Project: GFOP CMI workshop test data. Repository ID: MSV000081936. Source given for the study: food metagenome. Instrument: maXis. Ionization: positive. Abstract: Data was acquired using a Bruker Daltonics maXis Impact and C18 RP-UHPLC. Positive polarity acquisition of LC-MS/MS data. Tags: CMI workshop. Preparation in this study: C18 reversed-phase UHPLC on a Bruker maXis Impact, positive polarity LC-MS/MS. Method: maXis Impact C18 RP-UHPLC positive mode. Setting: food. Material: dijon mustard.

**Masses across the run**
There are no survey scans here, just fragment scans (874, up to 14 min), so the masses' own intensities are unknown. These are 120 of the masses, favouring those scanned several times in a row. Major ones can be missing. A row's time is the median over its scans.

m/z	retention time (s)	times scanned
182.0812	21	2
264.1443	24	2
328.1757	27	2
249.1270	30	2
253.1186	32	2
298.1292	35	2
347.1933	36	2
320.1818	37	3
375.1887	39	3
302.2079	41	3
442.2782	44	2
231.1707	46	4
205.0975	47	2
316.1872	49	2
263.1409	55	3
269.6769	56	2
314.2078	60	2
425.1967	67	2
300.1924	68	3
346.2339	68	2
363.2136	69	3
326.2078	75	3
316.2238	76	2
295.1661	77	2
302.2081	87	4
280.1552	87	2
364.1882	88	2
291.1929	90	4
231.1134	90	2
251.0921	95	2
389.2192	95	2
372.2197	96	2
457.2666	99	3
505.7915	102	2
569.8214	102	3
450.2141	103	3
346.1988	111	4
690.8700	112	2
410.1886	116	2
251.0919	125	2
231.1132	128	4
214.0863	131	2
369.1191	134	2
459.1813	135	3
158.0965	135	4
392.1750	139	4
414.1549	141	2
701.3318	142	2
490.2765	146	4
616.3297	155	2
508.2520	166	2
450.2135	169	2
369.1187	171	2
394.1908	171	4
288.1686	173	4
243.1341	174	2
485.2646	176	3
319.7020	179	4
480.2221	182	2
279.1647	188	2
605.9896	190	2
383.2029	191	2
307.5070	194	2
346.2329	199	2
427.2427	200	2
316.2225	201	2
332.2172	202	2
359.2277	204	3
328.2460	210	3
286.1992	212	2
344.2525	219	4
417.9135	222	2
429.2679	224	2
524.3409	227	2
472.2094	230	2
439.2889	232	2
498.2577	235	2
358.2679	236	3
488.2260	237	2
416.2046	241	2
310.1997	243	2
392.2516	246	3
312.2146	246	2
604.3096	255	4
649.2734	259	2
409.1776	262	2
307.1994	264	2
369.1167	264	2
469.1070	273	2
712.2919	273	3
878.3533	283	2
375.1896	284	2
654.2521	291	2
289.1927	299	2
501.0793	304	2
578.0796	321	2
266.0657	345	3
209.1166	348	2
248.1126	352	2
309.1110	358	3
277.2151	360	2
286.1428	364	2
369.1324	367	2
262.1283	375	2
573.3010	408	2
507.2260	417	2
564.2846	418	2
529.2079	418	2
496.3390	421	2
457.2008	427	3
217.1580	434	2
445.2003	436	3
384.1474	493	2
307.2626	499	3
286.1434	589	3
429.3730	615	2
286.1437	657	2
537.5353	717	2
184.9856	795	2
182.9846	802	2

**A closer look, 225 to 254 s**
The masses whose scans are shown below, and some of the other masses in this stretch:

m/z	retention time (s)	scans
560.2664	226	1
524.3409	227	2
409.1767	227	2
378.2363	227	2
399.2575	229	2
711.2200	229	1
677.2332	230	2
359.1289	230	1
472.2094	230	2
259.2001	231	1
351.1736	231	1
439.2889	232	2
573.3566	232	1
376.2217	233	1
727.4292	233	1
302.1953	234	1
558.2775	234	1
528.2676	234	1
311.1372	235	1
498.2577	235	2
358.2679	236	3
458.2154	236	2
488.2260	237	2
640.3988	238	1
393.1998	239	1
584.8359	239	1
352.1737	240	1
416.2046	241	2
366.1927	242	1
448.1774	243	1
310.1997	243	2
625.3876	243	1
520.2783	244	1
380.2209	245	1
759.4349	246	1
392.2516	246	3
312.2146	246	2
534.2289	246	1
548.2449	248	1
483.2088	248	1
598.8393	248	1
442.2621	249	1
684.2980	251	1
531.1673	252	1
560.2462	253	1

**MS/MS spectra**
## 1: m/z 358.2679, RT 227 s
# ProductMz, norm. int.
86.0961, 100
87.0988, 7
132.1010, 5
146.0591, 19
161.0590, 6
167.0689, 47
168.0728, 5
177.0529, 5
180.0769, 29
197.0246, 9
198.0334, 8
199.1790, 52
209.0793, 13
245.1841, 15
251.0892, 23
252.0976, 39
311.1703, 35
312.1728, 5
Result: Ion C18H36N3O4+, likely [M+H]+ of C18H35N3O4; structure open. A better scan would help confirm this. (p = 0.91).
Peak assignments:
- 86.0961 = C5H12N+
- 132.1010 = C6H14NO2+
- 146.0591 = C9H8NO+
- 161.0590 = C10H9O2+
- 167.0689 = C9H11O3+
- 180.0769 = C8H10N3O2+
- 199.1790 = C11H23N2O+ (C7H13NO3 lost)
- 245.1841 = C12H25N2O3+ (C6H11NO lost)
Ranked candidates for C18H35N3O4 [M+H]+:
- Leu-leu-leu, CC(C)CC(N)C(=O)NC(CC(C)C)C(=O)NC(CC(C)C)C(=O)O (0.13)
- Ile-Ile-Ile, CCC(C)C(N)C(=O)NC(C(=O)NC(C(=O)O)C(C)CC)C(C)CC (0.03)
- something else (0.84)

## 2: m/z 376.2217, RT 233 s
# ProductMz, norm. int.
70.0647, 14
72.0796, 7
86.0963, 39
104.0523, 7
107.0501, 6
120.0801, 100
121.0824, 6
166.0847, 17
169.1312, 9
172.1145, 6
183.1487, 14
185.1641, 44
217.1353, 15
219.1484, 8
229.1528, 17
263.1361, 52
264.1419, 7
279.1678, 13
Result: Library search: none. Tentative formulas, best first: C20H30N3O4+ 0.18. By mass alone: 86.0963 C5H12N+, 72.0796 C4H10N+, 70.0647 C4H8N+.

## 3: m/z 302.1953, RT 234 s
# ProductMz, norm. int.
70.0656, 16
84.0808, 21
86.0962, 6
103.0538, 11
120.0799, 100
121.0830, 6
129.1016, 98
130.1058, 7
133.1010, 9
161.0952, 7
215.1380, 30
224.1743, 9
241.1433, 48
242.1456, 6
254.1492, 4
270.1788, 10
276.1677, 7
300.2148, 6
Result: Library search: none. No confident formula. By mass alone: 86.0962 C5H12N+, 84.0808 C5H10N+, 70.0656 C4H8N+.

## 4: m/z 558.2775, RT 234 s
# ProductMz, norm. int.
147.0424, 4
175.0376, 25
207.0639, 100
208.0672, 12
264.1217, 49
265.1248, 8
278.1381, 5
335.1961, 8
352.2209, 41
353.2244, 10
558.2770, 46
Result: Tentatively N(1),N(8)-bis(sinapoyl)-spermidine, COc1cc(C=CC(=O)NCCCCNCCCNC(=O)C=Cc2cc(OC)c(O)c(OC)c2)cc(OC)c1O (C29H39N3O8, [M+H]+). (p = 0.54).
Peak assignments:
- 175.0376 = C10H7O3+
- 207.0639 = C11H11O4+
- 264.1217 = C14H18NO4+
- 278.1381 = C15H20NO4+
- 352.2209 = C18H30N3O4+
- 558.2770 = C29H40N3O8+ precursor
Ranked candidates for C29H39N3O8 [M+H]+:
- N(1),N(8)-bis(sinapoyl)-spermidine, COc1cc(C=CC(=O)NCCCCNCCCNC(=O)C=Cc2cc(OC)c(O)c(OC)c2)cc(OC)c1O (0.54)
- COc1cc(C=CC(=O)NCCCCN(CCCN)C(=O)C=Cc2cc(OC)c(O)c(OC)c2)cc(OC)c1O (0.11)
- COc1cc(C=CC(=O)NCCCN(CCCCN)C(=O)C=Cc2cc(OC)c(O)c(OC)c2)cc(OC)c1O (0.09)
- something else (0.26)

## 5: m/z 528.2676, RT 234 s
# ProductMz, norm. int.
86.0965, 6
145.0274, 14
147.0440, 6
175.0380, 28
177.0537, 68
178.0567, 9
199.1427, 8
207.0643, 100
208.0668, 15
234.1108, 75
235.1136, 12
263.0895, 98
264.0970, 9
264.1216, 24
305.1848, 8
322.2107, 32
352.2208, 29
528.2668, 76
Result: Ion C28H38N3O7+, likely [M+H]+ of C28H37N3O7; structure open. (p = 0.94).
Peak assignments:
- 86.0965 = C5H12N+
- 145.0274 = C9H5O2+
- 147.0440 = C9H7O2+
- 175.0380 = C10H7O3+
- 177.0537 = C10H9O3+
- 199.1427 = C10H19N2O2+
- 207.0643 = C11H11O4+
- 234.1108 = C13H16NO3+
- 264.0970 = C12H14N3O4+
- 305.1848 = C17H25N2O3+
- 322.2107 = C17H28N3O3+
- 352.2208 = C18H30N3O4+ (C10H8O3 lost)
- 528.2668 = C28H38N3O7+ precursor
Ranked candidates for C28H37N3O7 [M+H]+:
- COc1cc(C=CC(=O)NCCCCNCCCNC(=O)C=Cc2cc(OC)c(O)c(OC)c2)ccc1O (0.04)
- COc1cc(C=CC(=O)NCCCN(CCCCN)C(=O)C=Cc2cc(OC)c(O)c(OC)c2)ccc1O (0.04)
- COc1cc(C=CC(=O)NCCCNCCCCNC(=O)C=Cc2cc(OC)c(O)c(OC)c2)ccc1O (0.03)
- something else (0.89)

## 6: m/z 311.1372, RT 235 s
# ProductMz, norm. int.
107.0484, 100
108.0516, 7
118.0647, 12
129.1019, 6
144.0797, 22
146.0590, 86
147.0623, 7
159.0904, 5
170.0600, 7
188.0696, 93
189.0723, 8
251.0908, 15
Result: Ion C18H19N2O3+, likely [M+H]+ of C18H18N2O3; structure open. (p = 0.99).
Peak assignments:
- 107.0484 = C7H7O+
- 118.0647 = C8H8N+ (C10H11NO3 lost)
- 129.1019 = C6H13N2O+ (C12H6O2 lost)
- 144.0797 = C10H10N+ (C8H9NO3 lost)
- 146.0590 = C9H8NO+ (C9H11NO2 lost)
- 159.0904 = C10H11N2+ (C8H8O3 lost)
- 170.0600 = C11H8NO+ (C7H11NO2 lost)
- 188.0696 = C11H10NO2+ (C7H9NO lost)

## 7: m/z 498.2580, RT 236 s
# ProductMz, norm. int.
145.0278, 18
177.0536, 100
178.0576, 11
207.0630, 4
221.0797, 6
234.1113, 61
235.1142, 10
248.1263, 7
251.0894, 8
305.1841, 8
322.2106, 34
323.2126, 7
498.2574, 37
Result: C27H35N3O6, [M+H]+: Di-feruloyl-spermidine or an isomer (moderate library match). COc1cc(C=CC(=O)NCCCCNCCCNC(=O)C=Cc2ccc(O)c(OC)c2)ccc1O. Class: Benzenoids > Phenols.
Peak assignments:
- 145.0278 = C9H5O2+
- 177.0536 = C10H9O3+
- 234.1113 = C13H16NO3+
- 305.1841 = C17H25N2O3+ (C10H11NO3 lost)
- 322.2106 = C17H28N3O3+ (C10H8O3 lost)
- 498.2574 = C27H36N3O6+ precursor

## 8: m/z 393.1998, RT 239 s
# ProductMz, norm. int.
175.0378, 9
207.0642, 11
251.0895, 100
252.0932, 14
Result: The ion is C20H29N2O6+. Another ion of the same compound would help confirm this. (p = 0.92).
Peak assignments:
- 175.0378 = C10H7O3+
- 207.0642 = C11H11O4+ (C9H18N2O2 lost)
- 251.0895 = C13H15O5+ (C7H14N2O lost)

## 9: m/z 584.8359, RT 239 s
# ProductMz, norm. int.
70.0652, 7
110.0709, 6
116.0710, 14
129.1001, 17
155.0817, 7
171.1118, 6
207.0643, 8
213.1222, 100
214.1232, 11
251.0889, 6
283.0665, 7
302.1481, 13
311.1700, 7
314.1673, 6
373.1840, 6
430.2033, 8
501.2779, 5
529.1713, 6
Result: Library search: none. No confident formula. By mass alone: 116.0710 C5H10NO2+, 70.0652 C4H8N+.

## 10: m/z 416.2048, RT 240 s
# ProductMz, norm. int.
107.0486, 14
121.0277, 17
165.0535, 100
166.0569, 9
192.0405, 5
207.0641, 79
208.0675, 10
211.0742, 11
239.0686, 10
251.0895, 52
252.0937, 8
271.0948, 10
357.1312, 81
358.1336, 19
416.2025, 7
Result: Ion formula probably C23H30NO6+. (p = 0.55).
Peak assignments:
- 107.0486 = C7H7O+
- 121.0277 = C7H5O2+
- 165.0535 = C9H9O3+
- 207.0641 = C11H11O4+
- 211.0742 = C14H11O2+
- 239.0686 = C15H11O3+ (C8H19NO3 lost)
- 251.0895 = C13H15O5+ (C10H15NO lost)
- 271.0948 = C16H15O4+ (C7H15NO2 lost)
- 357.1312 = C20H21O6+ (C3H9N lost)
- 416.2025 = C23H30NO6+ precursor

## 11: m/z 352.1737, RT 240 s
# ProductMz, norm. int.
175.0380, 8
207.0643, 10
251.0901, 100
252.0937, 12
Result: The ion is C18H26NO6+. (p = 0.98).
Peak assignments:
- 175.0380 = C10H7O3+ (C8H19NO3 lost)
- 207.0643 = C11H11O4+ (C7H15NO2 lost)
- 251.0901 = C13H15O5+ (C5H11NO lost)

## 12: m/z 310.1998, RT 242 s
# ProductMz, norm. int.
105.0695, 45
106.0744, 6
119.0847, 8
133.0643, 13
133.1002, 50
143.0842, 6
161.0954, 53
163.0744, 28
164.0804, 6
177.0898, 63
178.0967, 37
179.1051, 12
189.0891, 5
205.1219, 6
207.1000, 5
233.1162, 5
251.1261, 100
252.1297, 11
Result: The ion is C17H28NO4+. (p = 0.95).
Peak assignments:
- 105.0695 = C8H9+
- 119.0847 = C9H11+ (C8H17NO4 lost)
- 133.0643 = C9H9O+ (C8H19NO3 lost)
- 133.1002 = C10H13+ (C7H15NO4 lost)
- 143.0842 = C11H11+
- 161.0954 = C11H13O+ (C6H15NO3 lost)
- 163.0744 = C10H11O2+ (C7H17NO2 lost)
- 177.0898 = C11H13O2+ (C6H15NO2 lost)
- 179.1051 = C11H15O2+ (C6H13NO2 lost)
- 205.1219 = C13H17O2+ (C4H11NO2 lost)
- 207.1000 = C12H15O3+ (C5H13NO lost)
- 233.1162 = C14H17O3+
- 251.1261 = C14H19O4+ (C3H9N lost)

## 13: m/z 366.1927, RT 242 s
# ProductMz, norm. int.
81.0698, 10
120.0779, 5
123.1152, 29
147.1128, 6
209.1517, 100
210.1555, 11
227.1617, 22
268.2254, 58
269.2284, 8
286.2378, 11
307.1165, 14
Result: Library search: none. No confident formula. Neutral losses: C3H9N to 307.1165, SO3 to 286.2378.

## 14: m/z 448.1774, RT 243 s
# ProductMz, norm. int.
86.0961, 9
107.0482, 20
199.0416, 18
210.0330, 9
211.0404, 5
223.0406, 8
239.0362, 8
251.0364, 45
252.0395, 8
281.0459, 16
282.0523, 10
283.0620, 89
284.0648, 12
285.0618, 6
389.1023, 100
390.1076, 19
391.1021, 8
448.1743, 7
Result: Ion formula probably C23H30NO6S+. (p = 0.66).
Peak assignments:
- 86.0961 = C5H12N+
- 107.0482 = C7H7O+
- 199.0416 = C9H11O3S+
- 251.0364 = C12H11O4S+ (C11H19NO2 lost)
- 281.0459 = C13H13O5S+ (C10H17NO lost)
- 389.1023 = C20H21O6S+ (C3H9N lost)
- 448.1743 = C23H30NO6S+ precursor
Ranked candidates for C23H30NO6S [M]+:
- COc1cc(C=C(SCc2ccc(O)cc2)C(=O)OCC[N+](C)(C)C)cc(OC)c1O (in silico) (0.15)
- something else (0.85)

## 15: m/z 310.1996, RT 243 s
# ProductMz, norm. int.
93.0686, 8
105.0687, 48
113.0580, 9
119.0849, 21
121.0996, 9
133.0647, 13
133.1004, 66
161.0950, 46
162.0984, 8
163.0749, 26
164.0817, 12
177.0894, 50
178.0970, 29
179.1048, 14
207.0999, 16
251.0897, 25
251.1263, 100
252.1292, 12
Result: The ion is C17H28NO4+. (p = 0.95).
Peak assignments:
- 93.0686 = C7H9+
- 105.0687 = C8H9+
- 113.0580 = C6H9O2+ (C11H19NO2 lost)
- 119.0849 = C9H11+ (C8H17NO4 lost)
- 121.0996 = C9H13+ (C8H15NO4 lost)
- 133.0647 = C9H9O+ (C8H19NO3 lost)
- 133.1004 = C10H13+ (C7H15NO4 lost)
- 161.0950 = C11H13O+ (C6H15NO3 lost)
- 163.0749 = C10H11O2+ (C7H17NO2 lost)
- 177.0894 = C11H13O2+ (C6H15NO2 lost)
- 179.1048 = C11H15O2+ (C6H13NO2 lost)
- 207.0999 = C12H15O3+ (C5H13NO lost)
- 251.1263 = C14H19O4+ (C3H9N lost)

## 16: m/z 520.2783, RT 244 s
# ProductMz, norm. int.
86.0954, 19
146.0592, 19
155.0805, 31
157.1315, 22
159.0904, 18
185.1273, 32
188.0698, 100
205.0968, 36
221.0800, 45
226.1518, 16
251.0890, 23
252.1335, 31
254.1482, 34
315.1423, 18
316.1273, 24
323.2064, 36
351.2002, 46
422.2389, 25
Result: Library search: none. No confident formula. By mass alone: 86.0954 C5H12N+.

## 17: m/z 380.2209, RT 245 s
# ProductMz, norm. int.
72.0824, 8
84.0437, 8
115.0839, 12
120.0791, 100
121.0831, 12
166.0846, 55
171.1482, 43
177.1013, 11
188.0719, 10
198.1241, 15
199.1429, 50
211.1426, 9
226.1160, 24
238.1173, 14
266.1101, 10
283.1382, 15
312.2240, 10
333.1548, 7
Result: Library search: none. No confident formula. By mass alone: 72.0824 C4H10N+.

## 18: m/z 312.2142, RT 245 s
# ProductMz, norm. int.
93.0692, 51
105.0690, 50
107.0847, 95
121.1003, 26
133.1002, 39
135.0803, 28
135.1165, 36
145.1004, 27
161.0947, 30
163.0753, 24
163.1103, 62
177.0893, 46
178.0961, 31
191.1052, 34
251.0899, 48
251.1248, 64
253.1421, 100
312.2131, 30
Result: The ion is C17H30NO4+. (p = 0.96).
Peak assignments:
- 93.0692 = C7H9+
- 105.0690 = C8H9+
- 107.0847 = C8H11+
- 121.1003 = C9H13+ (C8H17NO4 lost)
- 133.1002 = C10H13+ (C7H17NO4 lost)
- 135.0803 = C9H11O+ (C8H19NO3 lost)
- 135.1165 = C10H15+ (C7H15NO4 lost)
- 145.1004 = C11H13+
- 161.0947 = C11H13O+
- 163.0753 = C10H11O2+
- 163.1103 = C11H15O+ (C6H15NO3 lost)
- 253.1421 = C14H21O4+ (C3H9N lost)
- 312.2131 = C17H30NO4+ precursor

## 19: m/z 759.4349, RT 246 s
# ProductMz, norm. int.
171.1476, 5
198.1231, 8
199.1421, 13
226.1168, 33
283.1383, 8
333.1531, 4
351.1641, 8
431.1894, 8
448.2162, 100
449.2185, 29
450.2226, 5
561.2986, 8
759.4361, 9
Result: Ion C37H59N8O9+, likely [M+H]+ of C37H58N8O9; structure open. (p = 0.92).
Peak assignments:
- 198.1231 = C9H16N3O2+
- 759.4361 = C37H59N8O9+ precursor

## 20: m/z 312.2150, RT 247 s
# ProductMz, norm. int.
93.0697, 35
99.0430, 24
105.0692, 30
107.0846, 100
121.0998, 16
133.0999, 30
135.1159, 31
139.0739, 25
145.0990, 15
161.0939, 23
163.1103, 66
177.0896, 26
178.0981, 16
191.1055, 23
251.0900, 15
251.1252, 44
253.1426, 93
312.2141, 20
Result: The ion is C17H30NO4+. (p = 0.96).
Peak assignments:
- 93.0697 = C7H9+
- 99.0430 = C5H7O2+
- 105.0692 = C8H9+
- 107.0846 = C8H11+
- 121.0998 = C9H13+ (C8H17NO4 lost)
- 133.0999 = C10H13+ (C7H17NO4 lost)
- 135.1159 = C10H15+ (C7H15NO4 lost)
- 139.0739 = C8H11O2+ (C9H19NO2 lost)
- 145.0990 = C11H13+
- 161.0939 = C11H13O+
- 163.1103 = C11H15O+ (C6H15NO3 lost)
- 253.1426 = C14H21O4+ (C3H9N lost)
- 312.2141 = C17H30NO4+ precursor

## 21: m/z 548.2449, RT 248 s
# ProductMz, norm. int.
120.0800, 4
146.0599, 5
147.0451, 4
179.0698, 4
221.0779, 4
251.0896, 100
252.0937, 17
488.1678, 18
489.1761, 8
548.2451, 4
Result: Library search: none. Tentative formulas, best first: C26H39NNaO10+ 0.12.

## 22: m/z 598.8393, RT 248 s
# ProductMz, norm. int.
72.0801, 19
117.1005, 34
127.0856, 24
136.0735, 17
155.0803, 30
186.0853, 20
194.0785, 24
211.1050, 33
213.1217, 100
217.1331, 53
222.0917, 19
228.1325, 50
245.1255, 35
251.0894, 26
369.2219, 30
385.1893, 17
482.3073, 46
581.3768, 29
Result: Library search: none. No confident formula. By mass alone: 117.1005 C5H13N2O+, 72.0801 C4H10N+.

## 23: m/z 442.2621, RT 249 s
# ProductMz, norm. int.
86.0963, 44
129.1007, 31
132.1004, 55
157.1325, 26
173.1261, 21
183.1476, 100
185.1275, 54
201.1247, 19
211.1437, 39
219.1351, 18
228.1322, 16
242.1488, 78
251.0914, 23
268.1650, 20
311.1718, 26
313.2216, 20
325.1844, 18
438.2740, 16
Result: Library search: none. No confident formula. Neutral losses: C5H7NO3 to 313.2216. By mass alone: 86.0963 C5H12N+.

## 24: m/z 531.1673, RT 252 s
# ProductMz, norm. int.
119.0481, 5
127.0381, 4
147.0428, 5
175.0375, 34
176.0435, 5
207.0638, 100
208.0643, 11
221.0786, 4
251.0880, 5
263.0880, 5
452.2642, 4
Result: The ion is C23H31O14+. (p = 1.00). Likely class: Cinnamic acids and derivatives.
Peak assignments:
- 119.0481 = C8H7O+
- 127.0381 = C6H7O3+
- 147.0428 = C9H7O2+
- 175.0375 = C10H7O3+
- 207.0638 = C11H11O4+
- 221.0786 = C12H13O4+

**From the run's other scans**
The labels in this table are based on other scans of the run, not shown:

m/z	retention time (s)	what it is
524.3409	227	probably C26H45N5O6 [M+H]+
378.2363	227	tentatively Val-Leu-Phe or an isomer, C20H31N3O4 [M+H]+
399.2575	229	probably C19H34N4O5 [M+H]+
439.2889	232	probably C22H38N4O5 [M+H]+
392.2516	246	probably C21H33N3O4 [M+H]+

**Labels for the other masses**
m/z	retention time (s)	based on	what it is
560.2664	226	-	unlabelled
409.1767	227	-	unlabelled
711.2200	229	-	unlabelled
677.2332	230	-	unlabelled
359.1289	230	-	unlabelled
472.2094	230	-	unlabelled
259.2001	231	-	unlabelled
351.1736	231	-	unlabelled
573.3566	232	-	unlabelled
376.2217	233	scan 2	unlabelled
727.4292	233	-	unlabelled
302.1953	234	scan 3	unlabelled
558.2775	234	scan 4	tentatively N(1),N(8)-bis(sinapoyl)-spermidine, C29H39N3O8 [M+H]+
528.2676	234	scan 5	probably C28H37N3O7 [M+H]+
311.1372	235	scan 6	probably C18H18N2O3 [M+H]+
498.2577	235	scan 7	tentatively Di-feruloyl-spermidine or an isomer, C27H35N3O6 [M+H]+
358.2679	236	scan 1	probably C18H35N3O4 [M+H]+
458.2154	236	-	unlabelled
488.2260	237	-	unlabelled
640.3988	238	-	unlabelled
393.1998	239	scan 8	probably C20H29N2O6+
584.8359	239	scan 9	unlabelled
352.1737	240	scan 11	C18H26NO6+
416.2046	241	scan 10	tentatively C23H30NO6+
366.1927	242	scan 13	unlabelled
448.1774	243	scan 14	tentatively C23H30NO6S+
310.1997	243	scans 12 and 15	C17H28NO4+
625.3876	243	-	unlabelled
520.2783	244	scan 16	unlabelled
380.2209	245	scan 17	unlabelled
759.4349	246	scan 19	probably C37H58N8O9 [M+H]+
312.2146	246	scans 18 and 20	C17H30NO4+
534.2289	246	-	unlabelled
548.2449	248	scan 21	unlabelled
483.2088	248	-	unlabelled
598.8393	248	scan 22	unlabelled
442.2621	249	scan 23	unlabelled
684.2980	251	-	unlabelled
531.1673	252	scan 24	C23H31O14+
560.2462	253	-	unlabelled